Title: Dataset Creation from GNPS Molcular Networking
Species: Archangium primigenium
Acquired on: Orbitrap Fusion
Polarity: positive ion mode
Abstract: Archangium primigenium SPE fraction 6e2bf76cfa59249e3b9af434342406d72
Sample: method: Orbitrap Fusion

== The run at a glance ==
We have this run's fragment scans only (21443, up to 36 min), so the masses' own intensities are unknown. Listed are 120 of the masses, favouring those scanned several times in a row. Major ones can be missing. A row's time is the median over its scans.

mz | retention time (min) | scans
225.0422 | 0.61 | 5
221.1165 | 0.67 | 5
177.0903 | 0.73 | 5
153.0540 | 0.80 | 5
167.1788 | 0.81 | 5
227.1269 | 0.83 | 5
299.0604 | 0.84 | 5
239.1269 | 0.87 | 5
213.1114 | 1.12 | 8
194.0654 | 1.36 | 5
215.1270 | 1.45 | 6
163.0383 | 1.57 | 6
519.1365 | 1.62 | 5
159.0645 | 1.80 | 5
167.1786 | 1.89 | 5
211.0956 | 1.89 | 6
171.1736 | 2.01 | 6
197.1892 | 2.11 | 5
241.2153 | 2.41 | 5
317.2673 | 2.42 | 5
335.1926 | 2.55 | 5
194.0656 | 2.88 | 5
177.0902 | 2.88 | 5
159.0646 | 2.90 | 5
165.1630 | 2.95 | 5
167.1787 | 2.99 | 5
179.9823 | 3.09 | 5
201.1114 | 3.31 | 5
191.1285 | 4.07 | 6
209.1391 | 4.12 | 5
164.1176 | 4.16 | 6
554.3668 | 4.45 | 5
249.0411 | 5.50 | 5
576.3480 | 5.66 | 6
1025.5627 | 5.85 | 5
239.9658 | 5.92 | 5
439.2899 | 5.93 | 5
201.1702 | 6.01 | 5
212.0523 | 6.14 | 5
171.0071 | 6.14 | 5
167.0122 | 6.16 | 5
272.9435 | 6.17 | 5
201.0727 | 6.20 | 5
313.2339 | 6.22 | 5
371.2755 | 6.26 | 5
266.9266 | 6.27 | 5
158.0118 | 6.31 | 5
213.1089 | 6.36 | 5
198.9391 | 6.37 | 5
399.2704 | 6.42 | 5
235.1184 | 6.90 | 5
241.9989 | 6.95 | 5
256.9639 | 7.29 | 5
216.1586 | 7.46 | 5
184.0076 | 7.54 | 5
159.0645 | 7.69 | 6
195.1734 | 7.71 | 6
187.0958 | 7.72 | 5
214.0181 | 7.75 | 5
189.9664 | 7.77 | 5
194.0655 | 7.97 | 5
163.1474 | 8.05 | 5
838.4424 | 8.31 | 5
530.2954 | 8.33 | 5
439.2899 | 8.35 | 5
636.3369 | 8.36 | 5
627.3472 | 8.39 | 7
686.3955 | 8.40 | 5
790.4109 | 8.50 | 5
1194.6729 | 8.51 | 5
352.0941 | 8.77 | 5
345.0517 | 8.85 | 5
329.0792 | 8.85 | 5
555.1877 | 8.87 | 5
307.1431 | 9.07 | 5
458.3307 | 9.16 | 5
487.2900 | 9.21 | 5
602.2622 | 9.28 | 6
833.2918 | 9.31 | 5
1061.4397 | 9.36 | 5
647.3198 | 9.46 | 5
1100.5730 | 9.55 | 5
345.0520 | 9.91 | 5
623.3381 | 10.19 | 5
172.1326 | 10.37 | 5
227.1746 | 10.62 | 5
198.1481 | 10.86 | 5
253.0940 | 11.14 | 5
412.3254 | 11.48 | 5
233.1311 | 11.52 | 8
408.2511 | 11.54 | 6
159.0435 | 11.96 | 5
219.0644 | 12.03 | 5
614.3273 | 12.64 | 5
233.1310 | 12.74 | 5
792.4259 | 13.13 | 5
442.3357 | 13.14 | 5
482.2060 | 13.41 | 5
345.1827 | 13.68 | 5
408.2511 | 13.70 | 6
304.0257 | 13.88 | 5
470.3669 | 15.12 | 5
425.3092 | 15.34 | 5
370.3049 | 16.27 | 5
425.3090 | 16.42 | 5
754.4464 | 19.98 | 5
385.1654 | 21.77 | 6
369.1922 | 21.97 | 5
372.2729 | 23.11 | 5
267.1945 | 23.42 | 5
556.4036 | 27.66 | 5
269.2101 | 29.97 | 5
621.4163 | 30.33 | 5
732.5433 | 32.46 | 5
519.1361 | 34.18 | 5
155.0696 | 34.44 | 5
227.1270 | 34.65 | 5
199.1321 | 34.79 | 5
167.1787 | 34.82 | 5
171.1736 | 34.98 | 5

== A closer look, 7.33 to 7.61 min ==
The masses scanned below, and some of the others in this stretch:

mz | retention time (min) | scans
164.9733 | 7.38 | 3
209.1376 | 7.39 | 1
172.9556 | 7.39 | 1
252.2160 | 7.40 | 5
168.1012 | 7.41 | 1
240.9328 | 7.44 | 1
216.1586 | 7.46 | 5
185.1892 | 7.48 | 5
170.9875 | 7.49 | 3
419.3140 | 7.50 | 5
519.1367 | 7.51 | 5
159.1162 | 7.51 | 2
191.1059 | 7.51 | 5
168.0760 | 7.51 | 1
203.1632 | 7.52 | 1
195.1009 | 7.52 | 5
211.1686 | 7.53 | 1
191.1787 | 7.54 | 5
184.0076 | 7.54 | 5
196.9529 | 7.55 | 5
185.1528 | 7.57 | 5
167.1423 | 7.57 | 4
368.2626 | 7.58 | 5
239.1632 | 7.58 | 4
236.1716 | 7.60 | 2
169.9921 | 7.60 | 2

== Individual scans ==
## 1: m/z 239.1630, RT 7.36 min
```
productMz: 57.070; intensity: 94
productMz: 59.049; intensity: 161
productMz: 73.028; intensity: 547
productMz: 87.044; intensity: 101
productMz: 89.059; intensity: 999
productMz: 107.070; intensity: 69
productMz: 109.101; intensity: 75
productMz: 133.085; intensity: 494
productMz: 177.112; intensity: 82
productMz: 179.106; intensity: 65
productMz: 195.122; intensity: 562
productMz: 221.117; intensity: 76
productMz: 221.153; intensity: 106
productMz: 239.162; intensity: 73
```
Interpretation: Ion C14H23O3+, likely [M+H]+ of C14H22O3; structure open.
Peak assignments:
- m/z 57.070 C4H9+
- m/z 59.049 C3H7O+
- m/z 73.028 C3H5O2+
- m/z 87.044 C4H7O2+
- m/z 107.070 C4H11O3+
- m/z 109.101 C8H13+
- m/z 179.106 C11H15O2+
- m/z 221.153 C14H21O2+
- m/z 239.162 C14H23O3+ (precursor)

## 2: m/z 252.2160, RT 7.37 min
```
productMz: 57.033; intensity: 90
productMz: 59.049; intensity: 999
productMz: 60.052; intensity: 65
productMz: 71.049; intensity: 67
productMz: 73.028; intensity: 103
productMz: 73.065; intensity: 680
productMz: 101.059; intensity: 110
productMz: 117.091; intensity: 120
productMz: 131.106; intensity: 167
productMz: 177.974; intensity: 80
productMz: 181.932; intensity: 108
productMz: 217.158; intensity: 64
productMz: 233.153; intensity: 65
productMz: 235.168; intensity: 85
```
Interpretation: Ion C12H30NO4+, likely [M+NH4]+ of C12H26O4; structure open. Class: Organooxygen compounds.
Peak assignments:
- m/z 57.033 C3H5O+
- m/z 59.049 C3H7O+
- m/z 71.049 C4H7O+
- m/z 73.028 C3H5O2+
- m/z 73.065 C4H9O+
- m/z 101.059 C5H9O2+
- m/z 117.091 C6H13O2+
- m/z 131.106 C7H15O2+

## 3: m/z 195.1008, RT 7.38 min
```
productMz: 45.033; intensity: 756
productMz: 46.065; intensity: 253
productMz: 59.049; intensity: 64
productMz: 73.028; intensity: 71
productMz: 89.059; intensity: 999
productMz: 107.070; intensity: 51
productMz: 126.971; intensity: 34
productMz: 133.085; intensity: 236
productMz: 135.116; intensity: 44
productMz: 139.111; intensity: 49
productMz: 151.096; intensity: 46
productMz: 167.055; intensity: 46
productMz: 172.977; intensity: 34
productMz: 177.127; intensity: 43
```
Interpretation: The ion is C11H15O3+.
Peak assignments:
- m/z 45.033 C2H5O+
- m/z 59.049 C3H7O+
- m/z 73.028 C3H5O2+
- m/z 107.070 C4H11O3+
- m/z 139.111 C9H15O+

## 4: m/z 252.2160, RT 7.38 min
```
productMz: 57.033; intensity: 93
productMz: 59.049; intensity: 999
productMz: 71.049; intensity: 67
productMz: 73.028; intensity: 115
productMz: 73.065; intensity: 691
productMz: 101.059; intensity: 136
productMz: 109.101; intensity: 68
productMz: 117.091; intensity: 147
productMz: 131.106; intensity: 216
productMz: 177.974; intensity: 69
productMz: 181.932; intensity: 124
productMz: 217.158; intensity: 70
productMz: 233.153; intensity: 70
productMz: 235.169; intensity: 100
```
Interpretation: Ion C12H30NO4+, likely [M+NH4]+ of C12H26O4; structure open.
Peak assignments:
- m/z 57.033 C3H5O+
- m/z 59.049 C3H7O+
- m/z 71.049 C4H7O+
- m/z 73.028 C3H5O2+
- m/z 73.065 C4H9O+
- m/z 101.059 C5H9O2+
- m/z 109.101 C8H13+
- m/z 117.091 C6H13O2+
- m/z 131.106 C7H15O2+

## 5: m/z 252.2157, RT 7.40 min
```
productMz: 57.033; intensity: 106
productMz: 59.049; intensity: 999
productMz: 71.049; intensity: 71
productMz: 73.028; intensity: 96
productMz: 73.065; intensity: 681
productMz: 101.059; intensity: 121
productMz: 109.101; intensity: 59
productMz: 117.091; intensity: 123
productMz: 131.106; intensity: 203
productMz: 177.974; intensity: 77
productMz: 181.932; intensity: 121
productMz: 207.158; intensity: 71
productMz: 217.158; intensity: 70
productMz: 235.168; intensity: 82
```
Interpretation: Ion C12H30NO4+, likely [M+NH4]+ of C12H26O4; structure open. Class: Organooxygen compounds.
Peak assignments:
- m/z 57.033 C3H5O+
- m/z 59.049 C3H7O+
- m/z 71.049 C4H7O+
- m/z 73.028 C3H5O2+
- m/z 73.065 C4H9O+
- m/z 101.059 C5H9O2+
- m/z 109.101 C8H13+
- m/z 117.091 C6H13O2+
- m/z 131.106 C7H15O2+
- m/z 207.158 C10H23O4+

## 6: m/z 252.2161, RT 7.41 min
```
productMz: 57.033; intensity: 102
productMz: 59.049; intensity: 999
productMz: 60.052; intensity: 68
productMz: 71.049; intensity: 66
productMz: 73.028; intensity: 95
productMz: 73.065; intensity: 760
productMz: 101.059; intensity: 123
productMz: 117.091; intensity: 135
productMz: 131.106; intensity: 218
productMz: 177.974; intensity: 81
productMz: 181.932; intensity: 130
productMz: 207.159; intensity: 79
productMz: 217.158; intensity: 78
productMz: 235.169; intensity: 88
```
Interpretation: Ion C12H30NO4+, likely [M+NH4]+ of C12H26O4; structure open.
Peak assignments:
- m/z 57.033 C3H5O+
- m/z 59.049 C3H7O+
- m/z 71.049 C4H7O+
- m/z 73.028 C3H5O2+
- m/z 73.065 C4H9O+
- m/z 101.059 C5H9O2+
- m/z 117.091 C6H13O2+
- m/z 131.106 C7H15O2+
- m/z 207.159 C10H23O4+

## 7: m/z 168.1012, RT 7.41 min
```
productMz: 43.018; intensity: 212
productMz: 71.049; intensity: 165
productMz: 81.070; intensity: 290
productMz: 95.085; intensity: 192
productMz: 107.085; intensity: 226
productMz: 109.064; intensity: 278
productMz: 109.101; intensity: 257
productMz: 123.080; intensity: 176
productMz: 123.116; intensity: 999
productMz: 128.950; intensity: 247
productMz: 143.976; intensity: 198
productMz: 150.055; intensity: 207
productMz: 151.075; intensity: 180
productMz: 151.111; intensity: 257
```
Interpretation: Tentative composition C9H14NO2+. Some main peaks are unassigned, so the spectrum may be mixed.

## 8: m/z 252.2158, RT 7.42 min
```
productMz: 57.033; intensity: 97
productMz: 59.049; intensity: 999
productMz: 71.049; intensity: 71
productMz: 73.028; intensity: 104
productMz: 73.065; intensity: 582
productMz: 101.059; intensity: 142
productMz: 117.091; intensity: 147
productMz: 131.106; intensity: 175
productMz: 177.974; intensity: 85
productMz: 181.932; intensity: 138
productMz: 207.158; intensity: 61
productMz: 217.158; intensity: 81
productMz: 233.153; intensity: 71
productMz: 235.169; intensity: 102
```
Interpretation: Ion C12H30NO4+, likely [M+NH4]+ of C12H26O4; structure open.
Peak assignments:
- m/z 57.033 C3H5O+
- m/z 59.049 C3H7O+
- m/z 71.049 C4H7O+
- m/z 73.028 C3H5O2+
- m/z 73.065 C4H9O+
- m/z 101.059 C5H9O2+
- m/z 117.091 C6H13O2+
- m/z 131.106 C7H15O2+
- m/z 207.158 C10H23O4+

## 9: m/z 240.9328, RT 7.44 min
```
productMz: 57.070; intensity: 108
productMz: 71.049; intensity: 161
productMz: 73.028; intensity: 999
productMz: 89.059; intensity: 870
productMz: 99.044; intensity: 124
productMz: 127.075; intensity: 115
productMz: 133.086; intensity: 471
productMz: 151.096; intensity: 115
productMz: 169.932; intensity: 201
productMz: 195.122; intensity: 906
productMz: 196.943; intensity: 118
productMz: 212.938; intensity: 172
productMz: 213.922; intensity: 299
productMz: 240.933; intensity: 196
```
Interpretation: Losses from the precursor: HCN to 213.922, CO to 212.938, CO2 to 196.943.

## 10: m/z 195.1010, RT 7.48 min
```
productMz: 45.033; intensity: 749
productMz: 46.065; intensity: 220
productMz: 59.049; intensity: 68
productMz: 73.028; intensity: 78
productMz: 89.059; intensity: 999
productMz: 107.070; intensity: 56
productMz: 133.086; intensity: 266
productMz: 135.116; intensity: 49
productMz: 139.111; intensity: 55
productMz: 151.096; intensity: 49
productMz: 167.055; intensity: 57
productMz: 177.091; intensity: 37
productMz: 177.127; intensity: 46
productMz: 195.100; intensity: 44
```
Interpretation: The ion is C11H15O3+.
Peak assignments:
- m/z 45.033 C2H5O+
- m/z 59.049 C3H7O+
- m/z 73.028 C3H5O2+
- m/z 107.070 C4H11O3+
- m/z 139.111 C9H15O+
- m/z 195.100 C11H15O3+ (precursor)

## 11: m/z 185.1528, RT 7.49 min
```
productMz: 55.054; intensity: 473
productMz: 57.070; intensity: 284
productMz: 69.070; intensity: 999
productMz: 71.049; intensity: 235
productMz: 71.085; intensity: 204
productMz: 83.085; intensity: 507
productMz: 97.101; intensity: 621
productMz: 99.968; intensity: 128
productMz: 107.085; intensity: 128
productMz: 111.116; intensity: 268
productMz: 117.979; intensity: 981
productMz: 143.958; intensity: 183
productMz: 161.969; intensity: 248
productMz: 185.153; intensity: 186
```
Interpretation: Ion C11H21O2+, likely [M+H]+ of C11H20O2; structure open.
Peak assignments:
- m/z 55.054 C4H7+
- m/z 57.070 C4H9+
- m/z 69.070 C5H9+
- m/z 71.049 C4H7O+
- m/z 71.085 C5H11+
- m/z 83.085 C6H11+
- m/z 97.101 C7H13+
- m/z 107.085 C8H11+
- m/z 111.116 C8H15+
- m/z 185.153 C11H21O2+ (precursor)

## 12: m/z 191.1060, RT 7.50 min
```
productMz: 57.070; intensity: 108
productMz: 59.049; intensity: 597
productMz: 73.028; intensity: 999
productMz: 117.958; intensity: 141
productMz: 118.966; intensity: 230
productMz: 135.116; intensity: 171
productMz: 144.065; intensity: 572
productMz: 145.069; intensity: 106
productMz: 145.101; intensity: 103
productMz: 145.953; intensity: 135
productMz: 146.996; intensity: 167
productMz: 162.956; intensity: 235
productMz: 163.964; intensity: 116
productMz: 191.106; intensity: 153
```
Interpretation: The ion is C12H15O2+.
Peak assignments:
- m/z 57.070 C4H9+
- m/z 59.049 C3H7O+
- m/z 73.028 C3H5O2+
- m/z 135.116 C10H15+
- m/z 145.101 C11H13+
- m/z 191.106 C12H15O2+ (precursor)

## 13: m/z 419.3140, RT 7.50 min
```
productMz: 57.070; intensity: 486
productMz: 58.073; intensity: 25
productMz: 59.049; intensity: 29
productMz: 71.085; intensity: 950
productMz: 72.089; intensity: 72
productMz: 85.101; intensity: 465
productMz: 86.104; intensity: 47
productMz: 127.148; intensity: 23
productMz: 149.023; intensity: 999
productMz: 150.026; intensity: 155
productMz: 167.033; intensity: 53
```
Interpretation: Precursor ion composition C26H43O4+; no structure assigned.
Peak assignments:
- m/z 57.070 C4H9+
- m/z 71.085 C5H11+
- m/z 85.101 C6H13+
- m/z 149.023 C8H5O3+
- m/z 167.033 C8H7O4+

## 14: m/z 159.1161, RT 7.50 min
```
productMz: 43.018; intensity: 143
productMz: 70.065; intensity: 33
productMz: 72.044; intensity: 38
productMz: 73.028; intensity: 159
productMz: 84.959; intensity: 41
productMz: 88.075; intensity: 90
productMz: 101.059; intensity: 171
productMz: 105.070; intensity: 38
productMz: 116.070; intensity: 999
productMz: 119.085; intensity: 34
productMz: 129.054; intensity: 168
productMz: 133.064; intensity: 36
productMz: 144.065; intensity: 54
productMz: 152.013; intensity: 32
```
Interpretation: Tentative composition C12H15+. Another ion of the same compound would help confirm this. Some main peaks are unassigned, so the spectrum may be mixed.

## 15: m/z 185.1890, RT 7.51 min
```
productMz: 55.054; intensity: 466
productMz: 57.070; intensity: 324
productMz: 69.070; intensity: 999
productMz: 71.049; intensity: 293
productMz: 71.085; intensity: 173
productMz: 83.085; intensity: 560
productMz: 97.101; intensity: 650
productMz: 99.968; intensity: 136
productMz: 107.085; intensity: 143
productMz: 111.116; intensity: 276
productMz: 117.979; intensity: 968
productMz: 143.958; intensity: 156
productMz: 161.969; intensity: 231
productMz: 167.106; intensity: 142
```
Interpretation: Ion C12H25O+, likely [M+H]+ of C12H24O; structure open.
Peak assignments:
- m/z 55.054 C4H7+
- m/z 57.070 C4H9+
- m/z 69.070 C5H9+
- m/z 71.049 C4H7O+
- m/z 71.085 C5H11+
- m/z 83.085 C6H11+
- m/z 97.101 C7H13+
- m/z 111.116 C8H15+

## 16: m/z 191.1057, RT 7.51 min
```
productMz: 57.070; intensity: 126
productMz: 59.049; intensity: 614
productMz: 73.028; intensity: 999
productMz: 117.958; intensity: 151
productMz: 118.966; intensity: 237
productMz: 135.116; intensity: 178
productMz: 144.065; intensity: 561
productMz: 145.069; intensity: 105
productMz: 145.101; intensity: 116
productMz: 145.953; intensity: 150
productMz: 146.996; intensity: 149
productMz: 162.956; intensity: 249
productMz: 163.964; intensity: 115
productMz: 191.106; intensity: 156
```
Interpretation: The ion is C12H15O2+.
Peak assignments:
- m/z 57.070 C4H9+
- m/z 59.049 C3H7O+
- m/z 73.028 C3H5O2+
- m/z 135.116 C10H15+
- m/z 145.101 C11H13+
- m/z 191.106 C12H15O2+ (precursor)

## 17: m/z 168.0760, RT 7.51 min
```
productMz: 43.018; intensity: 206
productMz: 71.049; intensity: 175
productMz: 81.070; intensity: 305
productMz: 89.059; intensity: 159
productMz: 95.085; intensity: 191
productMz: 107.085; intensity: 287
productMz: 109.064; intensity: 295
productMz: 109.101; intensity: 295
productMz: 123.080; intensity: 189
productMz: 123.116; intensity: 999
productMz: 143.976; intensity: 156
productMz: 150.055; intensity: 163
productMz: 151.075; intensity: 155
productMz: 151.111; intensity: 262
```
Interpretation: Low-mass fragments fit 151.075 C9H11O2+, 123.080 C8H11O+, 109.064 C7H9O+, 107.085 C8H11+, 95.085 C7H11+, 89.059 C4H9O2+, 71.049 C4H7O+, 43.018 C2H3O+. Possible markers: 89.059 (polyethylene glycol unit).

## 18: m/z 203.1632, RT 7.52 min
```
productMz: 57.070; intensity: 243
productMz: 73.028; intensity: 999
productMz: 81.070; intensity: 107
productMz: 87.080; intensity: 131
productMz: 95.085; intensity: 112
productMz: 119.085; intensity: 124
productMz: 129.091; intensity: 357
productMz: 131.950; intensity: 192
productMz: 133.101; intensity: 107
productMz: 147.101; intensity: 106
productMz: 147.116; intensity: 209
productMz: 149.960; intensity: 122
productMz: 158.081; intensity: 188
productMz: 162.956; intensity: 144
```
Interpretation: Ion C11H23O3+, likely [M+H]+ of C11H22O3; structure open.
Peak assignments:
- m/z 57.070 C4H9+
- m/z 73.028 C3H5O2+
- m/z 81.070 C6H9+
- m/z 87.080 C5H11O+
- m/z 95.085 C7H11+
- m/z 119.085 C9H11+
- m/z 129.091 C7H13O2+
- m/z 133.101 C10H13+
- m/z 147.101 C7H15O3+

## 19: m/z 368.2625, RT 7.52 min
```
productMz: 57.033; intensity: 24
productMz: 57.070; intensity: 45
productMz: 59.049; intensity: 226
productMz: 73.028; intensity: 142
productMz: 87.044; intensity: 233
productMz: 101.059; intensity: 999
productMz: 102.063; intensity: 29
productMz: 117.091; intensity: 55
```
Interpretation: Ion C17H38NO7+, likely [M+NH4]+ of C17H34O7; structure open.
Peak assignments:
- m/z 57.070 C4H9+
- m/z 59.049 C3H7O+
- m/z 73.028 C3H5O2+
- m/z 87.044 C4H7O2+
- m/z 101.059 C5H9O2+
- m/z 117.091 C6H13O2+

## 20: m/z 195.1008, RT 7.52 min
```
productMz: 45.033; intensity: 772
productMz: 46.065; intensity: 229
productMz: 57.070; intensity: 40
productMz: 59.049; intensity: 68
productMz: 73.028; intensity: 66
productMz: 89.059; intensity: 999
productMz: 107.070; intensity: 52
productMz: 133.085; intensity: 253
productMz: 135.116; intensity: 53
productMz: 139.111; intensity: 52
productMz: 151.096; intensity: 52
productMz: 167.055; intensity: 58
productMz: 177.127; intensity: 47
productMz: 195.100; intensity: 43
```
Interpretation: The ion is C11H15O3+.
Peak assignments:
- m/z 45.033 C2H5O+
- m/z 59.049 C3H7O+
- m/z 73.028 C3H5O2+
- m/z 107.070 C4H11O3+
- m/z 139.111 C9H15O+
- m/z 195.100 C11H15O3+ (precursor)

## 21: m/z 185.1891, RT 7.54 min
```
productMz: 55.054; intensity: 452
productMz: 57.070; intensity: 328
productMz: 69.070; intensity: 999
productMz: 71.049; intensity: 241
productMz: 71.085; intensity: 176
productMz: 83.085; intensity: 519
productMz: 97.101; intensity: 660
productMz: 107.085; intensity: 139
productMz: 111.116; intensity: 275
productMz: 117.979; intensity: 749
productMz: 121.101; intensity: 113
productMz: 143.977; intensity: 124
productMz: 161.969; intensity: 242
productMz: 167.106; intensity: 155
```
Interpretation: Ion C12H25O+, likely [M+H]+ of C12H24O; structure open.
Peak assignments:
- m/z 55.054 C4H7+
- m/z 57.070 C4H9+
- m/z 69.070 C5H9+
- m/z 71.049 C4H7O+
- m/z 71.085 C5H11+
- m/z 83.085 C6H11+
- m/z 97.101 C7H13+
- m/z 111.116 C8H15+

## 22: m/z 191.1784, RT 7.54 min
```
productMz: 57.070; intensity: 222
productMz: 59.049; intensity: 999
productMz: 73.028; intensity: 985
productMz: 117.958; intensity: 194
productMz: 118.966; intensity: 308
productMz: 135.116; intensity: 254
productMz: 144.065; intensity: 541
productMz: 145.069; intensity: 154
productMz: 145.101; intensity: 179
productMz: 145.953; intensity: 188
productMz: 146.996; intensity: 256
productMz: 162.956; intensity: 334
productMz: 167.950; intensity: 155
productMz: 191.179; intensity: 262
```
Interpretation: Tentative composition C14H23+. Another ion of the same compound would help confirm this. Some main peaks are unassigned, so the spectrum may be mixed.

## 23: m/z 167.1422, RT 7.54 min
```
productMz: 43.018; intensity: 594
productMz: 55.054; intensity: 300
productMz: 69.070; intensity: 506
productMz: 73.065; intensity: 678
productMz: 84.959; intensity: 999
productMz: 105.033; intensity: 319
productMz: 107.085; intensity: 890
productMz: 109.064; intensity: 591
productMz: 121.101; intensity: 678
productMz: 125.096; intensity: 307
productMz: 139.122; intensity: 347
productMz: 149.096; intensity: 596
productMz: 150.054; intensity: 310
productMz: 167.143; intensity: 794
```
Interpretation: The ion is C11H19O+.
Peak assignments:
- m/z 43.018 C2H3O+
- m/z 55.054 C4H7+
- m/z 69.070 C5H9+
- m/z 73.065 C4H9O+
- m/z 107.085 C8H11+
- m/z 109.064 C7H9O+
- m/z 121.101 C9H13+
- m/z 125.096 C8H13O+
- m/z 167.143 C11H19O+ (precursor)

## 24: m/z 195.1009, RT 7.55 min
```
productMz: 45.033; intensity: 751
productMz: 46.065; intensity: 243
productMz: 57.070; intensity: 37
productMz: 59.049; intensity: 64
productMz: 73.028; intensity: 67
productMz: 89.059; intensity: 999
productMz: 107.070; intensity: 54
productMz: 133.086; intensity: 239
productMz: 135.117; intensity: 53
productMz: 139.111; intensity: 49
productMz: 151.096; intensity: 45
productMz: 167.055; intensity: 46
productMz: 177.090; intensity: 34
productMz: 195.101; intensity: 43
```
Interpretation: The ion is C11H15O3+.
Peak assignments:
- m/z 45.033 C2H5O+
- m/z 59.049 C3H7O+
- m/z 73.028 C3H5O2+
- m/z 107.070 C4H11O3+
- m/z 139.111 C9H15O+
- m/z 195.101 C11H15O3+ (precursor)

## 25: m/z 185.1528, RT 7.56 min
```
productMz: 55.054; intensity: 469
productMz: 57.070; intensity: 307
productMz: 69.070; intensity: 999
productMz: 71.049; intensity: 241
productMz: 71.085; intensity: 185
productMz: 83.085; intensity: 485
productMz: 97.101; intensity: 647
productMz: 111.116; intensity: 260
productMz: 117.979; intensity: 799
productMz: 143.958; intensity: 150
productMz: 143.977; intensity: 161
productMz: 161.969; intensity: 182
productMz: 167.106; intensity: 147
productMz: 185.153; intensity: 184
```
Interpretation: Ion C11H21O2+, likely [M+H]+ of C11H20O2; structure open.
Peak assignments:
- m/z 55.054 C4H7+
- m/z 57.070 C4H9+
- m/z 69.070 C5H9+
- m/z 71.049 C4H7O+
- m/z 71.085 C5H11+
- m/z 83.085 C6H11+
- m/z 97.101 C7H13+
- m/z 111.116 C8H15+
- m/z 185.153 C11H21O2+ (precursor)

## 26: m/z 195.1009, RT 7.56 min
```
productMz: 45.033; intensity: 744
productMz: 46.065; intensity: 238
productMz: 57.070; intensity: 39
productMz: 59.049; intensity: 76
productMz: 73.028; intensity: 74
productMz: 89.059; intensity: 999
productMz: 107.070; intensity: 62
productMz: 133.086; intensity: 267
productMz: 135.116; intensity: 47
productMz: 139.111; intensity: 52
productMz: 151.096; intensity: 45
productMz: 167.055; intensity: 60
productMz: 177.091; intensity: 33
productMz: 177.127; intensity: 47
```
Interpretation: The ion is C11H15O3+.
Peak assignments:
- m/z 45.033 C2H5O+
- m/z 59.049 C3H7O+
- m/z 73.028 C3H5O2+
- m/z 107.070 C4H11O3+
- m/z 139.111 C9H15O+

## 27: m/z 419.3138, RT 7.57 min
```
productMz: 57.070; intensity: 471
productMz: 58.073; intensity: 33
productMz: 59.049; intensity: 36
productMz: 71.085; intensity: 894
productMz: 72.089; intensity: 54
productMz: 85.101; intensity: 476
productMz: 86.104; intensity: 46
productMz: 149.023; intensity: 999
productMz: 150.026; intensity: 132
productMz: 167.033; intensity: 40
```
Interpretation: Precursor ion composition C26H43O4+; no structure assigned.
Peak assignments:
- m/z 57.070 C4H9+
- m/z 71.085 C5H11+
- m/z 85.101 C6H13+
- m/z 149.023 C8H5O3+

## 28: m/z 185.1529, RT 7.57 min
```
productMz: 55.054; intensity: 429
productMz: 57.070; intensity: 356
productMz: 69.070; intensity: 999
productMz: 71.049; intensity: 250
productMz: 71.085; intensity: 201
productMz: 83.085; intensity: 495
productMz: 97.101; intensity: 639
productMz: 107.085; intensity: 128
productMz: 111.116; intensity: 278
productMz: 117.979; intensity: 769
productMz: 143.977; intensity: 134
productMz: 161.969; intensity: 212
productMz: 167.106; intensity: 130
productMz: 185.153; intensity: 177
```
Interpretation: Ion C11H21O2+, likely [M+H]+ of C11H20O2; structure open.
Peak assignments:
- m/z 55.054 C4H7+
- m/z 57.070 C4H9+
- m/z 69.070 C5H9+
- m/z 71.049 C4H7O+
- m/z 71.085 C5H11+
- m/z 83.085 C6H11+
- m/z 97.101 C7H13+
- m/z 107.085 C8H11+
- m/z 111.116 C8H15+
- m/z 185.153 C11H21O2+ (precursor)

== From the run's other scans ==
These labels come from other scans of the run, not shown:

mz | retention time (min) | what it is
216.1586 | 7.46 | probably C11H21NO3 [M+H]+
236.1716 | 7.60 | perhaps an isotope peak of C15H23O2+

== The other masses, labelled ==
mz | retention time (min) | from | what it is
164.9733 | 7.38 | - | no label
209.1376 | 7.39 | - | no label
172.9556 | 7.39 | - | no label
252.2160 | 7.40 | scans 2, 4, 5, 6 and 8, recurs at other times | probably C12H26O4 [M+NH4]+ (perhaps background, or a peak's tail)
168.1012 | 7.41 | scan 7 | tentatively C9H14NO2+ (the spectrum may be mixed)
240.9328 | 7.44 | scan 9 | no label
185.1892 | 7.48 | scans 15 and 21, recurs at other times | probably C12H24O [M+H]+ (perhaps background, or a peak's tail)
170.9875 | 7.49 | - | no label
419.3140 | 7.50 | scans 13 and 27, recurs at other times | C26H43O4+ (perhaps background, or a peak's tail)
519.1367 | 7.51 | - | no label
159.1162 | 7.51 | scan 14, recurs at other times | tentatively C12H15+ (the spectrum may be mixed) (perhaps background, or a peak's tail)
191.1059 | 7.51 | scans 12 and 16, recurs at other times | C12H15O2+ (perhaps background, or a peak's tail)
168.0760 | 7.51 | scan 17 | no label
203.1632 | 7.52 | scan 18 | probably C11H22O3 [M+H]+
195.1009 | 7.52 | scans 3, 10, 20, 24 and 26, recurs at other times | C11H15O3+ (perhaps background, or a peak's tail)
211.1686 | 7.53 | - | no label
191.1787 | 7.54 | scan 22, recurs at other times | tentatively C14H23+ (the spectrum may be mixed) (perhaps background, or a peak's tail)
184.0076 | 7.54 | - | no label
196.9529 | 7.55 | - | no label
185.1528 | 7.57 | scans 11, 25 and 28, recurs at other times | probably C11H20O2 [M+H]+ (perhaps background, or a peak's tail)
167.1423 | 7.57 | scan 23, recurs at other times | C11H19O+ (perhaps background, or a peak's tail)
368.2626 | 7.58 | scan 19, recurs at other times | probably C17H34O7 [M+NH4]+ (perhaps background, or a peak's tail)
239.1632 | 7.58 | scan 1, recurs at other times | probably C14H22O3 [M+H]+ (perhaps background, or a peak's tail)
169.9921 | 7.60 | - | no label